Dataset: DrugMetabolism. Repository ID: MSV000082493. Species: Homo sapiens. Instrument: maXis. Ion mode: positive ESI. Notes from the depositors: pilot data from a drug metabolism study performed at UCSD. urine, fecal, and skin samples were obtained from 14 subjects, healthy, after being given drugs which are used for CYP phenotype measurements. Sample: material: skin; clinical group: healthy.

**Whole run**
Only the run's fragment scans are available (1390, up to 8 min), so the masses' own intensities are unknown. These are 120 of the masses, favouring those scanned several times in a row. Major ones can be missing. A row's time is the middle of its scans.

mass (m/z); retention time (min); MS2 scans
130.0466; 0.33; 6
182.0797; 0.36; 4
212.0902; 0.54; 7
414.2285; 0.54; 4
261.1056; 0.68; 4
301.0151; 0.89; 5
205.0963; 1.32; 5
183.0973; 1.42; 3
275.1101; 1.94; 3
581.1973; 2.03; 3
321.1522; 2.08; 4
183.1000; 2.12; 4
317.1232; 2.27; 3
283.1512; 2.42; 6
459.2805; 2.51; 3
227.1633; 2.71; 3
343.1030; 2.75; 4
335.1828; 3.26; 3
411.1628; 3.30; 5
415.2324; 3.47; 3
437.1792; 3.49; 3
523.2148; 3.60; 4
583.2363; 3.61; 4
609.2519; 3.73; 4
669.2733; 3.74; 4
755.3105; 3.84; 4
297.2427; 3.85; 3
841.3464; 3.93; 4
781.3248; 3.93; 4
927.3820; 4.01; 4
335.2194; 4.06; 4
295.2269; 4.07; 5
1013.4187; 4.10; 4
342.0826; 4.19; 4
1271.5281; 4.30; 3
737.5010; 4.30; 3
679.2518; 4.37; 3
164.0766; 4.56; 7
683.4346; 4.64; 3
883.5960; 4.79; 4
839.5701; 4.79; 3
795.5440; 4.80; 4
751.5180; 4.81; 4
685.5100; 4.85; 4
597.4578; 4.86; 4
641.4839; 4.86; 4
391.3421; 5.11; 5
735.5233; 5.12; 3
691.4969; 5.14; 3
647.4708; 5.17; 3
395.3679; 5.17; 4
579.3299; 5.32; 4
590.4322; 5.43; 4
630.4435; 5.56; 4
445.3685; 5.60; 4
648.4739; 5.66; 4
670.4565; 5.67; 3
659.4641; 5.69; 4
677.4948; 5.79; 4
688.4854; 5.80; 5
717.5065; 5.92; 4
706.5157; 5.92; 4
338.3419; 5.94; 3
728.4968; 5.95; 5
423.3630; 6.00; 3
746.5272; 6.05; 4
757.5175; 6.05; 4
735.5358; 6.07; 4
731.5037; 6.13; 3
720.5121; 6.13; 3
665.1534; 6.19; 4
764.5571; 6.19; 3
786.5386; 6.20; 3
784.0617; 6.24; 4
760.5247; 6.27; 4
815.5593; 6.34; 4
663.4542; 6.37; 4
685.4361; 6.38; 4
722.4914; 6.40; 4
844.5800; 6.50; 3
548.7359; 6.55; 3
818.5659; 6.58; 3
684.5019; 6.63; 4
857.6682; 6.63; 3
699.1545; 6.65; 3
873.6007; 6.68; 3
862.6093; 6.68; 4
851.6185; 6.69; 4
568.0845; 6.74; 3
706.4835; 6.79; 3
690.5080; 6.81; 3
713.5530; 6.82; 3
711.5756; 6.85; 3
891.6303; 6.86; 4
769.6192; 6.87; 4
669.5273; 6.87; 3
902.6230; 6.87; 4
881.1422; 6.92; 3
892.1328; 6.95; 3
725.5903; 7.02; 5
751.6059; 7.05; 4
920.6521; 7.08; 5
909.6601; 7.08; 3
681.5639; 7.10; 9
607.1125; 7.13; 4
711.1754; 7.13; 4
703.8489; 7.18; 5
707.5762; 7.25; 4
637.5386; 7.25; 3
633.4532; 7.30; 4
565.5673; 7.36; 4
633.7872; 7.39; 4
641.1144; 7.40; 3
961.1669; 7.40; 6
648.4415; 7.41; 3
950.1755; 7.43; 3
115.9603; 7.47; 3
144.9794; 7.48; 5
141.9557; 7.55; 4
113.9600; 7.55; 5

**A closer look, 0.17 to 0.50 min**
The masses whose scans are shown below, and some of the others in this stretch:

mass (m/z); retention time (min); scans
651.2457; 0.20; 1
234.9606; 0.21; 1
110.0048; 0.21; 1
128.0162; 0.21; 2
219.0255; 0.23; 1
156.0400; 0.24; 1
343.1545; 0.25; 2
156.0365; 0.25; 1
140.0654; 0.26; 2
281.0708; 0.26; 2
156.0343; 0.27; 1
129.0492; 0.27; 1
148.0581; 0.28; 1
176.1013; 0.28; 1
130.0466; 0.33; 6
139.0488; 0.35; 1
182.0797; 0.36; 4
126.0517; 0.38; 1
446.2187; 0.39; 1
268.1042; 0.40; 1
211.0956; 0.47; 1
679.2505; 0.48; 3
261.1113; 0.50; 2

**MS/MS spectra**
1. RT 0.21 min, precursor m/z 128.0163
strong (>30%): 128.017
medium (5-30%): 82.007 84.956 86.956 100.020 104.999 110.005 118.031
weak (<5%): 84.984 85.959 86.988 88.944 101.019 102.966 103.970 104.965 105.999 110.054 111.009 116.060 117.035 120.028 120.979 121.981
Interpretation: Tentatively Pyrithione, On1ccccc1=S (C5H5NOS, [M+H]+).

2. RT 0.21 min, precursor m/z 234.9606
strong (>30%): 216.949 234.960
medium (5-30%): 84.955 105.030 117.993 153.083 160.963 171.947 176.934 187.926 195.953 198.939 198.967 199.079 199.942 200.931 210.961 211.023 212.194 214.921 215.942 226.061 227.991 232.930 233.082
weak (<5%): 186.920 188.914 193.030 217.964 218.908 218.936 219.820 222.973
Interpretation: Best ion formula, uncertain: C7H8BrO4+. A better scan would help confirm this.

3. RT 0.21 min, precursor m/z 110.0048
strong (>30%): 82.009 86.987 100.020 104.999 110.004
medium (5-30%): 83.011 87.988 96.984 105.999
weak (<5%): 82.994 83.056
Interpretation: Comes out with scan 1, and together they fit one molecule, C5H5NOS, as [M+H]+ there and [M+H-H2O]+ here. So this ion is probably C5H4NS+.

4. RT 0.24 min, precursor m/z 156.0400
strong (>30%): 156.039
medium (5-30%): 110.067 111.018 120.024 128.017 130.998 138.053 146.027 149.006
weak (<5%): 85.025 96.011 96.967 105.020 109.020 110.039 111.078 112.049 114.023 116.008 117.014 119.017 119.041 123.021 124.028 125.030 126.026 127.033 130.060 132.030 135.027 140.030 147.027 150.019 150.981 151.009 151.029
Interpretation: Best ion formula, uncertain: C5H6N3O3+. This spectrum alone may not be enough to confirm it.

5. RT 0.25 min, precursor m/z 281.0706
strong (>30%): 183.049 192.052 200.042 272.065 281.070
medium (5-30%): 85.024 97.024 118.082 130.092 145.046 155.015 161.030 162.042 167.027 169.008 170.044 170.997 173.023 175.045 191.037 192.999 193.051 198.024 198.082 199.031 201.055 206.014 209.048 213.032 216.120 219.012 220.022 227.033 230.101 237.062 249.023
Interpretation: Candidate ion formulas, none certain: C11H13N4O3S+ 0.40. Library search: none.

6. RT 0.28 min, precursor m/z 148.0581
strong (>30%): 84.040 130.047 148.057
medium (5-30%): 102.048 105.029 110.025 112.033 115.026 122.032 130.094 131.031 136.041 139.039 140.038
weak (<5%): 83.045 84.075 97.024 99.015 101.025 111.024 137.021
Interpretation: Best ion formula, uncertain: C3H11NNaO4+. This ion alone may not settle the call.

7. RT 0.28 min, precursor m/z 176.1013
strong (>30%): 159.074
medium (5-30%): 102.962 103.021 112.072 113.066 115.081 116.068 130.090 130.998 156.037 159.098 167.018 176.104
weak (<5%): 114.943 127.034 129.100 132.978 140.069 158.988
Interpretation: [M+H]+ of C6H13N3O3, probably Citrulline, NC(=O)NCCCC(N)C(=O)O. Estimated probability 0.81. Likely class: Carboxylic acids and derivatives. A better scan would help confirm this.
Peaks: 116.068 C5H10NO2+ (*CCCC(N)C(=O)O) | 159.074 C6H11N2O3+ | 176.104 C6H14N3O3+ (precursor)
Possible structures for C6H13N3O3 [M+H]+ (probability): Citrulline, NC(=O)NCCCC(N)C(=O)O 81% | something else 19%

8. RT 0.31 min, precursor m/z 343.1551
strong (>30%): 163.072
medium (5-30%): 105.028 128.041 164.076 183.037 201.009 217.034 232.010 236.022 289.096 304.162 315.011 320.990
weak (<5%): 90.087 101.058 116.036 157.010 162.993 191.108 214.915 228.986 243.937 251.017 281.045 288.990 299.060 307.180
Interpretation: Best ion formula, uncertain: C20H23O5+. Much of the strong signal is not assigned to this ion.

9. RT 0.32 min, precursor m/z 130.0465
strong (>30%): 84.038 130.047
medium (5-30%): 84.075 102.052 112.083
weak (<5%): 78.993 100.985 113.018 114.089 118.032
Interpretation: Ion formula C3H9NNaO3+; adduct and structure open. A better scan would help confirm this.

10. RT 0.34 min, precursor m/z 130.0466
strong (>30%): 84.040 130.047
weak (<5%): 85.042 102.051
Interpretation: Ion formula C3H9NNaO3+; adduct and structure open. A better scan would help confirm this.

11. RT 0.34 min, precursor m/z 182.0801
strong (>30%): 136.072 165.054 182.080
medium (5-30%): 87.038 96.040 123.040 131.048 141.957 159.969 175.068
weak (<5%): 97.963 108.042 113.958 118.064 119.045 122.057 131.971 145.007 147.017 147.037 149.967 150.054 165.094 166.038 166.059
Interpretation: Ion formula C9H12NO3+; adduct and structure open.

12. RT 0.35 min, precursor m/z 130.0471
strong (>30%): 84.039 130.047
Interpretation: Ion formula C3H9NNaO3+; adduct and structure open. A better scan would help confirm this.

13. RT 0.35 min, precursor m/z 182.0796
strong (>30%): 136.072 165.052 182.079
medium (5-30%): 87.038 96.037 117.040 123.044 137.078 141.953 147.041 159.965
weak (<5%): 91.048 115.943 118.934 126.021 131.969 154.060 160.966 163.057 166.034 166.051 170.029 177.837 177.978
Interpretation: Ion formula C9H12NO3+; adduct and structure open. A better scan would help confirm this.

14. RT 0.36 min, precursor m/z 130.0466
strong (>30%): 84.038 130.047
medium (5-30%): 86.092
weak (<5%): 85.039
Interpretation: Ion formula C3H9NNaO3+; adduct and structure open. A better scan would help confirm this.

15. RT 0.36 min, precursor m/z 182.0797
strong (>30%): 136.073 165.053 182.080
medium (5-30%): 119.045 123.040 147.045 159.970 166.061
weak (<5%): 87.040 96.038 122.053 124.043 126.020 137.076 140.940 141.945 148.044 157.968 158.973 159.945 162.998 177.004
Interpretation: Ion formula C9H12NO3+; adduct and structure open. A better scan would help confirm this.

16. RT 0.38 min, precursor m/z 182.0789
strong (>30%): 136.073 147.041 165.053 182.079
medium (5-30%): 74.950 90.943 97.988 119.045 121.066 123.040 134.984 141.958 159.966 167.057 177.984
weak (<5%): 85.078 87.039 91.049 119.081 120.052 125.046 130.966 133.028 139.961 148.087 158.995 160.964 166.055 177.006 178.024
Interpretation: Ion formula C9H12NO3+; adduct and structure open. A better scan would help confirm this.

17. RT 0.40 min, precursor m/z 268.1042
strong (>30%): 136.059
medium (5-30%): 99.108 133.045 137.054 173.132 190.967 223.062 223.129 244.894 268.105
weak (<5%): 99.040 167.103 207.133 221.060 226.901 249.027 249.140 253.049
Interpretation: Likely formula C10H13N5O4 ([M+H]+, ion C10H14N5O4+). Estimated probability 0.76.

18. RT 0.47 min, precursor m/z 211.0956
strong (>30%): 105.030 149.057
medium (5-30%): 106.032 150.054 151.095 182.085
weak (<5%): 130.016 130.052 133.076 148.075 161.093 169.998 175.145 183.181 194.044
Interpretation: Ion formula C11H15O4+; adduct and structure open. A better scan would help confirm this. Much of the strong signal is not assigned to this ion.

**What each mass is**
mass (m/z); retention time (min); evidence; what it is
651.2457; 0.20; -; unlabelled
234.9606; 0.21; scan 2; tentatively C7H8BrO4+
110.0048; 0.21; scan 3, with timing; probably [M+H-H2O]+ of the molecule that gives 128.0162 (tentatively Pyrithione)
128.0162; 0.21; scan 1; tentatively Pyrithione, C5H5NOS [M+H]+
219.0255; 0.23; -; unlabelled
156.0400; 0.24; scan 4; tentatively C5H6N3O3+
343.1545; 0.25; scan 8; tentatively C20H23O5+ (the spectrum may be mixed)
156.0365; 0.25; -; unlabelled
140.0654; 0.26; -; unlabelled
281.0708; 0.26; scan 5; unlabelled
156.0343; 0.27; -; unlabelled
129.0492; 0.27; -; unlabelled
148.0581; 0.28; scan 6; tentatively C3H11NNaO4+
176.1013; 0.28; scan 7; likely Citrulline, C6H13N3O3 [M+H]+
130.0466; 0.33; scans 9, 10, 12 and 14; probably C3H9NNaO3+
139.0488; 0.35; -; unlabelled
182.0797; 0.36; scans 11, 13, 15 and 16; probably C9H12NO3+
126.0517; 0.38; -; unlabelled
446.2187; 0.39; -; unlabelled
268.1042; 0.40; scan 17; probably C10H13N5O4 [M+H]+
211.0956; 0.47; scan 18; probably C11H15O4+ (the spectrum may be mixed)
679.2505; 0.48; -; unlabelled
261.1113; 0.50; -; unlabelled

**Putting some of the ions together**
- At 0.21 min, 2 masses probably come from one molecule, tentatively Pyrithione (C5H5NOS): 128.0162 [M+H]+ and 110.0048 [M+H-H2O]+.